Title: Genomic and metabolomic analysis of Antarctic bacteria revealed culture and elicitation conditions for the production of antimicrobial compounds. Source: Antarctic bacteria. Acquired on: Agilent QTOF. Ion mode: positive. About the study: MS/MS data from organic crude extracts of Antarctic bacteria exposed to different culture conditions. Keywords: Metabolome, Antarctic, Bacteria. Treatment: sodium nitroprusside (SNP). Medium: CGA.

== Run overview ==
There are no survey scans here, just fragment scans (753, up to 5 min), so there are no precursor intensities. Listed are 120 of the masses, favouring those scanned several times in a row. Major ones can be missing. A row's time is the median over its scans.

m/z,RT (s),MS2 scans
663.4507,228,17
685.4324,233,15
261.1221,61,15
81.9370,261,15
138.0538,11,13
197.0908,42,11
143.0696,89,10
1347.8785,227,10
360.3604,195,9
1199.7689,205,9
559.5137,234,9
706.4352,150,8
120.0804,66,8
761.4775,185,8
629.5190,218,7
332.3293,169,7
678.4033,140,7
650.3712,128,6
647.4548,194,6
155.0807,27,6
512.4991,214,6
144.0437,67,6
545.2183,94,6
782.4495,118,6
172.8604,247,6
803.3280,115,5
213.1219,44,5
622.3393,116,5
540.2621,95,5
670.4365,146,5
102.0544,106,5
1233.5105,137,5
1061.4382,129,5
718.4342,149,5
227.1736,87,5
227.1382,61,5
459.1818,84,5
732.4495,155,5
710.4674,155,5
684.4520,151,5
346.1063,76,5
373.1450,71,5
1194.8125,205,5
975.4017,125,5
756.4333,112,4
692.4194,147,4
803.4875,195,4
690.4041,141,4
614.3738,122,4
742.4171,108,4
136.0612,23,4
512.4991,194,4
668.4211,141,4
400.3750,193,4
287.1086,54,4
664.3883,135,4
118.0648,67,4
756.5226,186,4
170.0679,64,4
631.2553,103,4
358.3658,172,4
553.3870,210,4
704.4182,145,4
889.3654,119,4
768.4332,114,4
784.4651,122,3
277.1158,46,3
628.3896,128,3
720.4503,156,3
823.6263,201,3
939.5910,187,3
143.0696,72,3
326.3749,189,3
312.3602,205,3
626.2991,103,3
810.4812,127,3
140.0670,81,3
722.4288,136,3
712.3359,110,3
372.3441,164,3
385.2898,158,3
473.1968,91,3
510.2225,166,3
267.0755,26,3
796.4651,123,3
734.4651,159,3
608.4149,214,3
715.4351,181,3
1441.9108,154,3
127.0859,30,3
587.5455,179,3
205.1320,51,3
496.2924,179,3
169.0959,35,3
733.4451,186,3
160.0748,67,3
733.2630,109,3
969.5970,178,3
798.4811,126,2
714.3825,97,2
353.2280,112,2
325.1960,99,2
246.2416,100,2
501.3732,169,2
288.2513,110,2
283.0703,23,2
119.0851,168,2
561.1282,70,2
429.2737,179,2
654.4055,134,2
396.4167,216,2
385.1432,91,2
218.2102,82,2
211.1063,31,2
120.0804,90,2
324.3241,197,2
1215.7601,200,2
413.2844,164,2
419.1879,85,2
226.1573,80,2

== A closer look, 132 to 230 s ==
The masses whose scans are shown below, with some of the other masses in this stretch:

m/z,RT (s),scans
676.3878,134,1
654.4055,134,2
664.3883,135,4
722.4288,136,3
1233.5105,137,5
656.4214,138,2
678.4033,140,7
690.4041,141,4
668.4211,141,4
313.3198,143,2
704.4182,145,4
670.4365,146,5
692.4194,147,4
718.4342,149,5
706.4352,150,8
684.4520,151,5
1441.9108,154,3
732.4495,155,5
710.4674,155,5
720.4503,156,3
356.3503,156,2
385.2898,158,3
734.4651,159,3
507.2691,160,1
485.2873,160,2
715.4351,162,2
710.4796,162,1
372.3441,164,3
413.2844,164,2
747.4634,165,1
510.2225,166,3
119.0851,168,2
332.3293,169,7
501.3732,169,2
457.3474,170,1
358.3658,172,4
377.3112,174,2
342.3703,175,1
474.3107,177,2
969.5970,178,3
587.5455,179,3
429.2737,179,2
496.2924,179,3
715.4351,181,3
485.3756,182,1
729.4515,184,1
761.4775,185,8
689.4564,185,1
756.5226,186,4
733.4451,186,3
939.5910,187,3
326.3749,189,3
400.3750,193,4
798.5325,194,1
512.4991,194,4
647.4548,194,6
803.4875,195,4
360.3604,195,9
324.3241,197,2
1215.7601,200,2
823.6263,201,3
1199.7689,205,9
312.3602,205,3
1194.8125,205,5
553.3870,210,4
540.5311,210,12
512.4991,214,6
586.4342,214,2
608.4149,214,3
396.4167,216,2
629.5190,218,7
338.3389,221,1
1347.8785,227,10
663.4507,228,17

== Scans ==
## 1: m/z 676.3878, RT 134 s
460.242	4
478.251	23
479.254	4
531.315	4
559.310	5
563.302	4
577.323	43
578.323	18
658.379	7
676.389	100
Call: Best ion formula, uncertain: C32H55N5NaO9+. This ion alone may not settle the call. Confidence 0.72.
Fragment ions: 676.389 C32H55N5NaO9+ (precursor) | 658.379 C32H53N5NaO8+ loss of H2O

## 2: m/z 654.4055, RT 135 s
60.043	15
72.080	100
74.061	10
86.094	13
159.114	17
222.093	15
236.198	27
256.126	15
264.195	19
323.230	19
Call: Best ion formula, uncertain: C32H56N5O9+. This scan alone may not settle the call. Confidence 0.73.
Candidates for C32H55N5O9 [M+H]+, with the chance of each: Stephensiolide E, CCCCCCC=CCCCC(=O)NC1C(=O)NC(CO)C(=O)NC(CO)C(=O)NC(C(C)C)C(=O)NC(C(C)C)C(=O)OC1C: 0.24 | none of these: 0.76
Fragment ions: 264.195 C16H26NO2+ | 159.114 C7H15N2O2+ | 74.061 C3H8NO+ | 72.080 C4H10N+

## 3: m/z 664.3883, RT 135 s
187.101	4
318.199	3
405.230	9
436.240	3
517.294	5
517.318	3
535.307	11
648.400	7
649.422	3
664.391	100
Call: Best ion formula, uncertain: C31H55N5NaO9+. This ion alone may not settle the call. Confidence 0.77.

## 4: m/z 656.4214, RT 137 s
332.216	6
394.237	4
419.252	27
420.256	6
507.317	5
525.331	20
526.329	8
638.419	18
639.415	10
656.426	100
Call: Ion C32H58N5O9+, likely [M+H]+ of C32H57N5O9; structure open. Confidence 0.92.
Fragment ions: 656.426 C32H58N5O9+ (precursor) | 526.329 C30H44N3O5+ | 332.216 C15H30N3O5+

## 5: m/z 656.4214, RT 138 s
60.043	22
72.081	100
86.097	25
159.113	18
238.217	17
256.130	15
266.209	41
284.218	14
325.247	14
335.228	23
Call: Best ion formula, uncertain: C32H58N5O9+. Confidence 0.57.
Candidates for C32H57N5O9 [M+H]+, with the chance of each: Stephensiolide G, CCCCCCCCCCCC(=O)NC1C(=O)NC(CO)C(=O)NC(CO)C(=O)NC(C(C)C)C(=O)NC(C(C)C)C(=O)OC1C: 0.22 | none of these: 0.78
Fragment ions: 335.228 C14H31N4O5+ | 325.247 C18H33N2O3+ | 238.217 C15H28NO+ | 159.113 C7H15N2O2+ | 86.097 C5H12N+ | 72.081 C4H10N+ | 60.043 C2H6NO+

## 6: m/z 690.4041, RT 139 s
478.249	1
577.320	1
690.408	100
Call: Ion C33H57N5NaO9+, likely [M+Na]+ of C33H57N5O9; structure open. Confidence 0.92. Likely class: Peptidomimetics. This scan alone may not settle the call.
Candidates for C33H57N5O9 [M+Na]+, with the chance of each: Stephensiolide F, CCCCCCC=CCCCC(=O)NC1C(=O)NC(CO)C(=O)NC(CO)C(=O)NC(C(C)C)C(=O)NC(C(C)CC)C(=O)OC1C: 0.27 | none of these: 0.73

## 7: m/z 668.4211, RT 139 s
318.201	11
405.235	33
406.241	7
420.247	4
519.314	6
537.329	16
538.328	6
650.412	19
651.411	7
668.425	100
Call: Comes out with scan 6, and together they fit one molecule, C33H57N5O9, as [M+Na]+ there and [M+H]+ here. The ion is then C33H58N5O9+.
Candidates for C33H57N5O9 [M+H]+, with the chance of each: Stephensiolide F, CCCCCCC=CCCCC(=O)NC1C(=O)NC(CO)C(=O)NC(CO)C(=O)NC(C(C)C)C(=O)NC(C(C)CC)C(=O)OC1C: 0.28 | none of these: 0.72
Fragment ions: 668.425 C33H58N5O9+ (precursor) | 650.412 C33H56N5O8+ loss of H2O | 538.328 C31H44N3O5+ | 519.314 C27H43N4O6+ | 318.201 C14H28N3O5+

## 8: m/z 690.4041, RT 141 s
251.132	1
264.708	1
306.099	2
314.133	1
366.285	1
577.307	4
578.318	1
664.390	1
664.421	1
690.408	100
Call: Ion C33H57N5NaO9+, likely [M+Na]+ of C33H57N5O9; structure open. This scan alone may not settle the call. Confidence 0.86.
Candidates for C33H57N5O9 [M+Na]+, with the chance of each: Stephensiolide F, CCCCCCC=CCCCC(=O)NC1C(=O)NC(CO)C(=O)NC(CO)C(=O)NC(C(C)C)C(=O)NC(C(C)CC)C(=O)OC1C: 0.24 | none of these: 0.76
Fragment ions: 690.408 C33H57N5NaO9+ (precursor) | 251.132 C8H19N4O5+

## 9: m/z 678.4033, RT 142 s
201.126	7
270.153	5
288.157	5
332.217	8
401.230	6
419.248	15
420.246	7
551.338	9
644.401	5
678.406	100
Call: Elutes with scan 4, and the two masses fit one molecule, C32H57N5O9, as [M+H]+ there and [M+Na]+ here. The ion is then C32H57N5NaO9+.
Fragment ions: 678.406 C32H57N5NaO9+ (precursor) | 201.126 C14H17O+

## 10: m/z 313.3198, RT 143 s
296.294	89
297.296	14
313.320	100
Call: Tentatively the lipid FA 15:0 amide of putrescine (C19H40N2O, [M+H]+). Confidence 0.53.
Fragment ions: 313.320 C19H41N2O+ (precursor) | 296.294 C19H38NO+ loss of NH3

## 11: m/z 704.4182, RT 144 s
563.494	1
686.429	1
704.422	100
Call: Best ion formula, uncertain: C34H59N5NaO9+. This ion alone may not settle the call.

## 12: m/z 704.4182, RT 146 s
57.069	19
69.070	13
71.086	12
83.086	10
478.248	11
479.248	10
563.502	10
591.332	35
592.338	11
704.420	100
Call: Best ion formula, uncertain: C34H59N5NaO9+. This ion alone may not settle the call. Confidence 0.63.
Fragment ions: 704.420 C34H59N5NaO9+ (precursor) | 83.086 C6H11+ | 71.086 C5H11+ | 69.070 C5H9+ | 57.069 C4H9+

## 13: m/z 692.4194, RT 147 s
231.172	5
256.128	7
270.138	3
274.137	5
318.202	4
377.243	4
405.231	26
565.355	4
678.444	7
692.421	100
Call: Ion C33H59N5NaO9+, likely [M+Na]+ of C33H59N5O9; structure open. Confidence 0.91. Likely class: Peptidomimetics. This ion alone may not settle the call.
Fragment ions: 692.421 C33H59N5NaO9+ (precursor) | 270.138 C7H20N5O6+

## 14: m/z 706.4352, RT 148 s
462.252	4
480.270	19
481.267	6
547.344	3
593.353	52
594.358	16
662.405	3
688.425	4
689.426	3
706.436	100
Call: Ion C34H61N5NaO9+, likely [M+Na]+ of C34H61N5O9; structure open. Confidence 0.96. Likely class: Peptidomimetics.
Candidates for C34H61N5O9 [M+Na]+, with the chance of each: Stephensiolide K, CCCCCCCCCCCC(=O)NC1C(=O)NC(CO)C(=O)NC(CO)C(=O)NC(C(C)CC)C(=O)NC(C(C)CC)C(=O)OC1C: 0.18 | CCCCCCC1CC(=O)NC(CC(C)C)C(=O)NC(CO)C(=O)NC(C(C)O)C(=O)NC(CC(C)C)C(=O)NC(C(C)CC)C(=O)O1 (in silico): 0.03 | none of these: 0.79
Fragment ions: 706.436 C34H61N5NaO9+ (precursor) | 688.425 C34H59N5NaO8+ loss of H2O | 481.267 C23H37N4O7+

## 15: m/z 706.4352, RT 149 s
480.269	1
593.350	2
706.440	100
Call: Best ion formula, uncertain: C34H61N5NaO9+. Confidence 0.86.

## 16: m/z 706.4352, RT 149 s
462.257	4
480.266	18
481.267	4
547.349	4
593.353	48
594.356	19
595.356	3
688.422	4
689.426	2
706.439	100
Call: Ion C34H61N5NaO9+, likely [M+Na]+ of C34H61N5O9; structure open. Confidence 0.96. Likely class: Peptidomimetics.
Candidates for C34H61N5O9 [M+Na]+, with the chance of each: Stephensiolide K, CCCCCCCCCCCC(=O)NC1C(=O)NC(CO)C(=O)NC(CO)C(=O)NC(C(C)CC)C(=O)NC(C(C)CC)C(=O)OC1C: 0.18 | CCCCCCC1CC(=O)NC(CC(C)C)C(=O)NC(CO)C(=O)NC(C(C)O)C(=O)NC(CC(C)C)C(=O)NC(C(C)CC)C(=O)O1 (in silico): 0.03 | none of these: 0.79
Fragment ions: 706.439 C34H61N5NaO9+ (precursor) | 688.422 C34H59N5NaO8+ loss of H2O

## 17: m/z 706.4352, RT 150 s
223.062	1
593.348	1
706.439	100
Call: Ion C34H61N5NaO9+, likely [M+Na]+ of C34H61N5O9; structure open. Confidence 0.92. Likely class: Peptidomimetics. This scan alone may not settle the call.
Candidates for C34H61N5O9 [M+Na]+, with the chance of each: Stephensiolide K, CCCCCCCCCCCC(=O)NC1C(=O)NC(CO)C(=O)NC(CO)C(=O)NC(C(C)CC)C(=O)NC(C(C)CC)C(=O)OC1C: 0.17 | CCCCCCC1CC(=O)NC(CC(C)C)C(=O)NC(CO)C(=O)NC(C(C)O)C(=O)NC(CC(C)C)C(=O)NC(C(C)CC)C(=O)O1 (in silico): 0.03 | none of these: 0.80

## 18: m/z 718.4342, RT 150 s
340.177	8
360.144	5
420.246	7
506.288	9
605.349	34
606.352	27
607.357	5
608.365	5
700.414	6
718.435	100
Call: Best ion formula, uncertain: C35H61N5NaO9+. This ion alone may not settle the call. Confidence 0.66.

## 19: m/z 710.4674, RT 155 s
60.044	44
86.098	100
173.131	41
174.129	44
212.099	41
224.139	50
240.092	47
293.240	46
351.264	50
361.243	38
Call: By mass alone: 60.044 C2H6NO+. No confident formula. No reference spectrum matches.

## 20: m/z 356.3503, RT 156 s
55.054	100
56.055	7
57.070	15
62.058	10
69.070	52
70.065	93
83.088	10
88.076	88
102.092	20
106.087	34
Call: [M+H]+ of C22H45NO2; probably n-oleyldiethanolamine, CCCCCCCCC=CCCCCCCCCN(CCO)CCO or a near isomer. Confidence 0.70.
Fragment ions: 106.087 C4H12NO2+ | 102.092 C5H12NO+ | 88.076 C4H10NO+ | 70.065 C4H8N+ | 69.070 C5H9+ | 62.058 C2H8NO+ | 57.070 C4H9+ | 55.054 C4H7+

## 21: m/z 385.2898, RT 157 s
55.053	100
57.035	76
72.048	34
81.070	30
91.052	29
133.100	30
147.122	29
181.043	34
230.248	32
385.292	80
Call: Best ion formula, uncertain: C20H42NaO5+. This ion alone may not settle the call.

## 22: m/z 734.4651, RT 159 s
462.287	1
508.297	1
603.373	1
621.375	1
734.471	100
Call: Best ion formula, uncertain: C36H65N5NaO9+. Confidence 0.84.
Candidates for C36H65N5O9 [M+Na]+, with the chance of each: CCCCCCCCCC1OC(=O)C(C(C)CC)NC(=O)C(CC(C)C)NC(=O)C(C(C)O)NC(=O)C(CO)NC(=O)C(CC(C)C)NC1=O: 0.12 | none of these: 0.88

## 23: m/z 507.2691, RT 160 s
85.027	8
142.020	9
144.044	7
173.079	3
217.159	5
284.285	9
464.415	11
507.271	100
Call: Best ion formula, uncertain: C29H40NaO6+. This scan alone may not settle the call.

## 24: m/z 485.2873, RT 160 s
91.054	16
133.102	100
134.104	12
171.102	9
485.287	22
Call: [M+H]+ of C29H40O6; best candidate, uncertain: CCCc1ccc(C2OC(C(O)CO)C3OC(c4ccc(CCC)cc4)OC(CCC)C3O2)cc1. This scan alone may not settle the call. Confidence 0.52.
Candidates for C29H40O6 [M+H]+, with the chance of each: CCCc1ccc(C2OC(C(O)CO)C3OC(c4ccc(CCC)cc4)OC(CCC)C3O2)cc1: 0.52 | none of these: 0.48
Fragment ions: 485.287 C29H41O6+ (precursor) | 171.102 C9H15O3+ | 133.102 C10H13+ | 91.054 C7H7+

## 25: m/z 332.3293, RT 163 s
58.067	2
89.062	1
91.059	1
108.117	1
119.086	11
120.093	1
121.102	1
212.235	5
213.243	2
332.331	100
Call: [M]+ of C23H42N; probably dodecyl-[(4-ethylphenyl)methyl]-dimethylazanium, CCCCCCCCCCCC[N+](C)(C)Cc1ccc(CC)cc1 or a near isomer. Confidence 0.71.
Fragment ions: 332.331 C23H42N+ (precursor) | 212.235 C14H30N+ | 121.102 C9H13+ | 119.086 C9H11+

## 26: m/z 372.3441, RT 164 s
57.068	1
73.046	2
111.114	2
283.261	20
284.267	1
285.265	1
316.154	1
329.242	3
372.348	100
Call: Best ion formula, uncertain: C22H46NO3+. This scan alone may not settle the call. Confidence 0.75.
Fragment ions: 372.348 C22H46NO3+ (precursor) | 283.261 C18H35O2+ loss of C4H11NO

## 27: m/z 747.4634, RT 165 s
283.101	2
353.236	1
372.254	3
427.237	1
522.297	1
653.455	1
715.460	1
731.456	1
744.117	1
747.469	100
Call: Composition C40H68NaO11+; not identified further. This scan alone may not settle the call.

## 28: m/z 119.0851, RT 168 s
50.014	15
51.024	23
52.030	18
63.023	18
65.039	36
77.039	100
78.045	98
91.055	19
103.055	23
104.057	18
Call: Composition C9H11+; not identified further. May be an in-source fragment. Confidence 0.99.
Fragment ions: 103.055 C8H7+ loss of CH4 | 91.055 C7H7+ loss of C2H4 | 77.039 C6H5+ loss of C3H6 | 65.039 C5H5+ loss of C4H6 | 63.023 C5H3+ loss of C4H8 | 51.024 C4H3+ loss of C5H8

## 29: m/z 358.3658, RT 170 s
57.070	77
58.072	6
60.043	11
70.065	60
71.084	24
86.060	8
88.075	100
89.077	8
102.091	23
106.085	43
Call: Composition C22H48NO2+; not identified further. Confidence 1.00.
Fragment ions: 71.084 C5H11+ | 57.070 C4H9+

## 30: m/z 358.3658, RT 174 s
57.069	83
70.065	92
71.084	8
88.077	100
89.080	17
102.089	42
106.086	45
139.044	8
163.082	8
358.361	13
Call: Composition C22H48NO2+; not identified further. Confidence 1.00.
Fragment ions: 71.084 C5H11+ | 57.069 C4H9+

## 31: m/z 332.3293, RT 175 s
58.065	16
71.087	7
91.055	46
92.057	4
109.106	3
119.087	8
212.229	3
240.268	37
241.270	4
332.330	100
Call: Benzyl-dimethyl-tetradecylammonium, CCCCCCCCCCCCCC[N+](C)(C)Cc1ccccc1 or a close isomer (C23H42N, [M]+). Confidence 0.95.
Fragment ions: 332.330 C23H42N+ (precursor) | 240.268 C16H34N+ loss of C7H8 | 119.087 C9H11+ | 91.055 C7H7+ | 58.065 C3H8N+

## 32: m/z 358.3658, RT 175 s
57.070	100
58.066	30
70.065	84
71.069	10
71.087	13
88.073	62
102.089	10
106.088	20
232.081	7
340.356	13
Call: Composition C22H48NO2+; not identified further. Confidence 1.00.
Fragment ions: 340.356 C22H46NO+ loss of H2O | 57.070 C4H9+

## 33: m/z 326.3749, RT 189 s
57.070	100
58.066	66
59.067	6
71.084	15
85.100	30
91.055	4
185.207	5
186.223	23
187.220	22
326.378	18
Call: Didecyl-dimethylammonium, CCCCCCCCCC[N+](C)(C)CCCCCCCCCC or a close isomer (C22H48N, [M]+). Confidence 0.94. Likely class: Organonitrogen compounds.
Fragment ions: 326.378 C22H48N+ (precursor) | 186.223 C12H28N+ | 85.100 C6H13+ | 71.084 C5H11+ | 58.066 C3H8N+ | 57.070 C4H9+

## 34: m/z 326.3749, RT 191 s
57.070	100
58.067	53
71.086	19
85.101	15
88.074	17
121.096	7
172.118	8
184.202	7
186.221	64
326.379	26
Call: Didecyl-dimethylammonium, CCCCCCCCCC[N+](C)(C)CCCCCCCCCC or a close isomer (C22H48N, [M]+). Confidence 0.95. Likely class: Organonitrogen compounds.
Fragment ions: 326.379 C22H48N+ (precursor) | 186.221 C12H28N+ | 85.101 C6H13+ | 71.086 C5H11+ | 58.067 C3H8N+ | 57.070 C4H9+

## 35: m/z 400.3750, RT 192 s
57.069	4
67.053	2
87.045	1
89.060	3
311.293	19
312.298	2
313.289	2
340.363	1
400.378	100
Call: Composition C24H50NO3+; not identified further. Confidence 0.98.
Candidates for C24H50NO3 [M]+, with the chance of each: 2-hydroxyethyl-dimethyl-(2-octadecanoyloxyethyl)azanium, CCCCCCCCCCCCCCCCCC(=O)OCC[N+](C)(C)CCO: 0.42 | none of these: 0.58
Fragment ions: 400.378 C24H50NO3+ (precursor) | 311.293 C20H39O2+ loss of C4H11NO | 87.045 C4H7O2+ | 67.053 C5H7+ | 57.069 C4H9+

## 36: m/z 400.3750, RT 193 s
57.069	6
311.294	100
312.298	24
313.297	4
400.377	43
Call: Composition C24H50NO3+; not identified further. Confidence 0.98.
Candidates for C24H50NO3 [M]+, with the chance of each: 2-hydroxyethyl-dimethyl-(2-octadecanoyloxyethyl)azanium, CCCCCCCCCCCCCCCCCC(=O)OCC[N+](C)(C)CCO: 0.42 | none of these: 0.58
Fragment ions: 400.377 C24H50NO3+ (precursor) | 311.294 C20H39O2+ loss of C4H11NO | 57.069 C4H9+

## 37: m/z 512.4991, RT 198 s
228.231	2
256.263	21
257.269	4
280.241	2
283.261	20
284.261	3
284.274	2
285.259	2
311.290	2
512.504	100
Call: Composition C32H66NO3+; not identified further. Confidence 0.94. Likely class: Fatty Acyls.
Fragment ions: 512.504 C32H66NO3+ (precursor) | 311.290 C20H39O2+ | 283.261 C18H35O2+ | 256.263 C16H34NO+ | 228.231 C14H30NO+

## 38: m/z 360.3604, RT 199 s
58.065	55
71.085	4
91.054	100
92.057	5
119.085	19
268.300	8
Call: Ion C25H46N+, likely [M]+ of C25H46N; structure open. Confidence 0.94. Likely class: Benzene and substituted derivatives.
Candidates for C25H46N [M]+, with the chance of each: (4-ethylphenyl)methyl-dimethyl-tetradecylazanium, CCCCCCCCCCCCCC[N+](C)(C)Cc1ccc(CC)cc1: 0.49 | Cetalkonium, CCCCCCCCCCCCCCCC[N+](C)(C)Cc1ccccc1: 0.13 | none of these: 0.38
Fragment ions: 268.300 C18H38N+ loss of C7H8 | 119.085 C9H11+ | 91.054 C7H7+ | 71.085 C5H11+ | 58.065 C3H8N+

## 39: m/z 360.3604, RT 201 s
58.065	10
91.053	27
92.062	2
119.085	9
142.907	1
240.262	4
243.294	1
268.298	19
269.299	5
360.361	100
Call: Ion C25H46N+, likely [M]+ of C25H46N; structure open. Confidence 0.94. Likely class: Benzene and substituted derivatives.
Candidates for C25H46N [M]+, with the chance of each: (4-ethylphenyl)methyl-dimethyl-tetradecylazanium, CCCCCCCCCCCCCC[N+](C)(C)Cc1ccc(CC)cc1: 0.49 | Cetalkonium, CCCCCCCCCCCCCCCC[N+](C)(C)Cc1ccccc1: 0.13 | none of these: 0.38
Fragment ions: 360.361 C25H46N+ (precursor) | 268.298 C18H38N+ loss of C7H8 | 119.085 C9H11+ | 91.053 C7H7+ | 58.065 C3H8N+

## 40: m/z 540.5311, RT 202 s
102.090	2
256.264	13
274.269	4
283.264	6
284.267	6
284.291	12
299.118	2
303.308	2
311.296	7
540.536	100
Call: Composition C34H70NO3+; not identified further. Confidence 0.99.
Fragment ions: 540.536 C34H70NO3+ (precursor) | 311.296 C20H39O2+ | 284.291 C18H38NO+ | 283.264 C18H35O2+ | 256.264 C16H34NO+ | 102.090 C5H12NO+

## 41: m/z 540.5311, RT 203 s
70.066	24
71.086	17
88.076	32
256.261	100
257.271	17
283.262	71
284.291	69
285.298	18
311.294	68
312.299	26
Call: Composition C34H70NO3+; not identified further. Confidence 0.99.
Fragment ions: 311.294 C20H39O2+ | 283.262 C18H35O2+ | 256.261 C16H34NO+ | 88.076 C4H10NO+ | 71.086 C5H11+ | 70.066 C4H8N+

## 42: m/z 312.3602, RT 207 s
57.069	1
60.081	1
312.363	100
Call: Composition C21H46N+; not identified further. Confidence 0.95.
Candidates for C21H46N [M]+, with the chance of each: trimethyl(octadecyl)azanium, CCCCCCCCCCCCCCCCCC[N+](C)(C)C: 0.22 | none of these: 0.78
Fragment ions: 312.363 C21H46N+ (precursor) | 60.081 C3H10N+ | 57.069 C4H9+

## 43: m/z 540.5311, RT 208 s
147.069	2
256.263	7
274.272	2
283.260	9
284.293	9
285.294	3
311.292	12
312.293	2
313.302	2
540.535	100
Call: Composition C34H70NO3+; not identified further. Confidence 0.99.
Fragment ions: 540.535 C34H70NO3+ (precursor) | 311.292 C20H39O2+ | 284.293 C18H38NO+ | 283.260 C18H35O2+ | 274.272 C16H36NO2+ | 256.263 C16H34NO+

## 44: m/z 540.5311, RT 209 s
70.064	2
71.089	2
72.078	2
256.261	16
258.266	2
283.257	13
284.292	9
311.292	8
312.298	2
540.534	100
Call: Composition C34H70NO3+; not identified further. Confidence 0.99.
Fragment ions: 540.534 C34H70NO3+ (precursor) | 311.292 C20H39O2+ | 284.292 C18H38NO+ | 256.261 C16H34NO+ | 70.064 C4H8N+

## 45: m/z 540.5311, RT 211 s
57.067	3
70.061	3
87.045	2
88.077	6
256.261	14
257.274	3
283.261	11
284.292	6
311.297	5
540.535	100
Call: Composition C34H70NO3+; not identified further. Confidence 0.99.
Fragment ions: 540.535 C34H70NO3+ (precursor) | 311.297 C20H39O2+ | 284.292 C18H38NO+ | 283.261 C18H35O2+ | 256.261 C16H34NO+ | 88.077 C4H10NO+ | 87.045 C4H7O2+

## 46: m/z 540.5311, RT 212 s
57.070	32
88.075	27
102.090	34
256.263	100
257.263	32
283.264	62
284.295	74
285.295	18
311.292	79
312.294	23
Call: Composition C34H70NO3+; not identified further. Confidence 0.99.
Fragment ions: 311.292 C20H39O2+ | 284.295 C18H38NO+ | 283.264 C18H35O2+ | 256.263 C16H34NO+ | 102.090 C5H12NO+ | 88.075 C4H10NO+ | 57.070 C4H9+

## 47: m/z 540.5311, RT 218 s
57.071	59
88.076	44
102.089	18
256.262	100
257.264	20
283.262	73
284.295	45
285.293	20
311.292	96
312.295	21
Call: Composition C34H70NO3+; not identified further. Confidence 0.95. Likely class: Fatty Acyls.
Fragment ions: 311.292 C20H39O2+ | 284.295 C18H38NO+ | 283.262 C18H35O2+ | 256.262 C16H34NO+ | 88.076 C4H10NO+ | 57.071 C4H9+

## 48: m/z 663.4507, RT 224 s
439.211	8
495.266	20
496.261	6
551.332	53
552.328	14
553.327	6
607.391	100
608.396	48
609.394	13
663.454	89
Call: Tentative: Tris(2,4-di-tert-butylphenyl)phosphate (C42H63O4P, [M+H]+), c1(C(C)(C)C)cc(C(C)(C)C)ccc1OP(=O)(Oc1ccc(C(C)(C)C)cc1C(C)(C)C)Oc1ccc(C(C)(C)C)cc1C(C)(C)C, or a close isomer.
Fragment ions: 663.454 C42H64O4P+ (precursor) | 607.391 C38H56O4P+ loss of C4H8 | 551.332 C34H48O4P+ | 495.266 C30H40O4P+

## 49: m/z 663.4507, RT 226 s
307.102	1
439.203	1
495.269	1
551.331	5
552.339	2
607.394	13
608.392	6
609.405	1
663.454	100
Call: Level 3: C42H63O4P | [M+H]+ | Tris(2,4-di-tert-butylphenyl)phosphate or isomer | CC(C)(C)c1ccc(OP(=O)(Oc2ccc(C(C)(C)C)cc2C(C)(C)C)Oc2ccc(C(C)(C)C)cc2C(C)(C)C)c(C(C)(C)C)c1.
Fragment ions: 663.454 C42H64O4P+ (precursor) | 607.394 C38H56O4P+ loss of C4H8 | 551.331 C34H48O4P+ | 495.269 C30H40O4P+ | 439.203 C26H32O4P+

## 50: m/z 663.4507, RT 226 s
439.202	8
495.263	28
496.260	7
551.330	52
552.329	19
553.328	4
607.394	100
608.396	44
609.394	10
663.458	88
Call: C42H63O4P, [M+H]+: Tris(2,4-di-tert-butylphenyl)phosphate or an isomer (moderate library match). CC(C)(C)c1cc(C(C)(C)C)ccc1OP(=O)(Oc1ccc(C(C)(C)C)cc1C(C)(C)C)Oc1ccc(C(C)(C)C)cc1C(C)(C)C. Belongs to Organic acids and derivatives / Organic phosphoric acids and derivatives.
Fragment ions: 663.458 C42H64O4P+ (precursor) | 607.394 C38H56O4P+ loss of C4H8 | 551.330 C34H48O4P+ | 495.263 C30H40O4P+ | 439.202 C26H32O4P+

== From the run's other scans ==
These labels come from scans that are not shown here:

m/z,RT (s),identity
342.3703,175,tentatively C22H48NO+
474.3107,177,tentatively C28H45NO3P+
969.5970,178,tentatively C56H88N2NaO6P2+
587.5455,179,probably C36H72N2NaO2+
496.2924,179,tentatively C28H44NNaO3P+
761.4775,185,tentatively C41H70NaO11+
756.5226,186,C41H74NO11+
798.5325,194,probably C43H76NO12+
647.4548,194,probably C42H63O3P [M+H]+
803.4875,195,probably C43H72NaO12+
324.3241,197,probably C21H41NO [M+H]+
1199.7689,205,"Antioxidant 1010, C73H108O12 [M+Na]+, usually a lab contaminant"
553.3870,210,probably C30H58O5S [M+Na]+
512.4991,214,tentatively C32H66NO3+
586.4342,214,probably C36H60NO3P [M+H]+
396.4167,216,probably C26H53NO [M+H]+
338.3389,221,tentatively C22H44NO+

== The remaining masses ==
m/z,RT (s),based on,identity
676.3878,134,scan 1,tentatively C32H55N5NaO9+
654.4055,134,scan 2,tentatively C32H56N5O9+
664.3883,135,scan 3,tentatively C31H55N5NaO9+
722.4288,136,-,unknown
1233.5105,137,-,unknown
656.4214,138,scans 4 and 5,probably C32H57N5O9 [M+H]+
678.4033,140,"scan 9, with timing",probably [M+Na]+ of the molecule that gives 656.4214 (C32H57N5O9)
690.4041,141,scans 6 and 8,probably C33H57N5O9 [M+Na]+
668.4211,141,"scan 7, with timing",probably [M+H]+ of the molecule that gives 690.4041 (C33H57N5O9)
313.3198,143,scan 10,"tentatively FA 15:0 amide of putrescine, C19H40N2O [M+H]+"
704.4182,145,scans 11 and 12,tentatively C34H59N5NaO9+
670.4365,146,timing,probably [M+H]+ of the molecule that gives 692.4194 (C33H59N5O9)
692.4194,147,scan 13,probably C33H59N5O9 [M+Na]+
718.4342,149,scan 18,tentatively C35H61N5NaO9+
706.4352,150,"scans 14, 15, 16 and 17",probably C34H61N5O9 [M+Na]+
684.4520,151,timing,probably [M+H]+ of the molecule that gives 706.4352 (C34H61N5O9)
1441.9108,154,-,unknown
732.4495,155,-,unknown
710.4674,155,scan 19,unknown
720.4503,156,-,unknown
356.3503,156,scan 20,"likely n-oleyldiethanolamine or an isomer, C22H45NO2 [M+H]+, usually a lab contaminant"
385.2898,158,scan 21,tentatively C20H42NaO5+
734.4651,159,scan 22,tentatively C36H65N5NaO9+
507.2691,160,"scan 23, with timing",probably [M+Na]+ of the molecule that gives 485.2873 (C29H40O6)
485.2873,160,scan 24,"tentatively CCCc1ccc(C2OC(C(O)CO)C3OC(c4ccc(CCC)cc4)OC(CCC)C3O2)cc1, C29H40O6 [M+H]+"
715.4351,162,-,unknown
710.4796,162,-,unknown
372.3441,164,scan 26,tentatively C22H46NO3+
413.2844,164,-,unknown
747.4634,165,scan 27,probably C40H68NaO11+
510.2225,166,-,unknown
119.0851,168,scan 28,C9H11+
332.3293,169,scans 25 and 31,"likely dodecyl-[(4-ethylphenyl)methyl]-dimethylazanium or an isomer, C23H42N [M]+, usually a lab contaminant"
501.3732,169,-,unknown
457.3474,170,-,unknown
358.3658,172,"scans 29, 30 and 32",C22H48NO2+
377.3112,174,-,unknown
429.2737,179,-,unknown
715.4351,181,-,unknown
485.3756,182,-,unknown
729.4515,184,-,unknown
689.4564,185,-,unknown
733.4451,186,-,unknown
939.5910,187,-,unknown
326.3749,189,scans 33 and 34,"Didecyl-dimethylammonium or an isomer, C22H48N [M]+, usually a lab contaminant"
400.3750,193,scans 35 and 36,C24H50NO3+
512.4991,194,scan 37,C32H66NO3+
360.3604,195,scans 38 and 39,probably C25H46N [M]+
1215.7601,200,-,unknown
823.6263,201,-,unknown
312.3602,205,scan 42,C21H46N+
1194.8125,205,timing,"probably [M+NH4]+ of the molecule that gives 1199.7689 (Antioxidant 1010), usually a lab contaminant"
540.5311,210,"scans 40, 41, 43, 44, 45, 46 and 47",C34H70NO3+
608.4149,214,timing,probably [M+Na]+ of the molecule that gives 586.4342 (C36H60NO3P)
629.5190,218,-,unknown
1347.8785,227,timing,"probably [2M+Na]+ of the molecule that gives 663.4507 (tentatively Tris(2,4-di-tert-butylphenyl)phosphate or an isomer), usually a lab contaminant"
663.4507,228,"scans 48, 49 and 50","tentatively Tris(2,4-di-tert-butylphenyl)phosphate or an isomer, C42H63O4P [M+H]+, usually a lab contaminant"

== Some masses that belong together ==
- At 138 s, 2 masses probably come from one molecule, C32H57N5O9: 656.4214 [M+H]+ and 678.4033 [M+Na]+.
- At 141 s, 2 masses probably come from one molecule, C33H57N5O9: 690.4041 [M+Na]+ and 668.4211 [M+H]+.
- At 147 s, 2 masses probably come from one molecule, C33H59N5O9: 692.4194 [M+Na]+ and 670.4365 [M+H]+.
- At 150 s, 2 masses probably come from one molecule, C34H61N5O9: 706.4352 [M+Na]+ and 684.4520 [M+H]+.
- At 160 s, 2 masses probably come from one molecule, tentatively CCCc1ccc(C2OC(C(O)CO)C3OC(c4ccc(CCC)cc4)OC(CCC)C3O2)cc1 (C29H40O6): 485.2873 [M+H]+ and 507.2691 [M+Na]+.
- At 205 s, 2 masses probably come from one molecule, Antioxidant 1010 (C73H108O12), usually a lab contaminant: 1199.7689 [M+Na]+ and 1194.8125 [M+NH4]+.
- At 214 s, 2 masses probably come from one molecule, C36H60NO3P: 586.4342 [M+H]+ and 608.4149 [M+Na]+.
- At 228 s, 2 masses probably come from one molecule, tentatively Tris(2,4-di-tert-butylphenyl)phosphate or an isomer (C42H63O4P), usually a lab contaminant: 663.4507 [M+H]+ and 1347.8785 [2M+Na]+.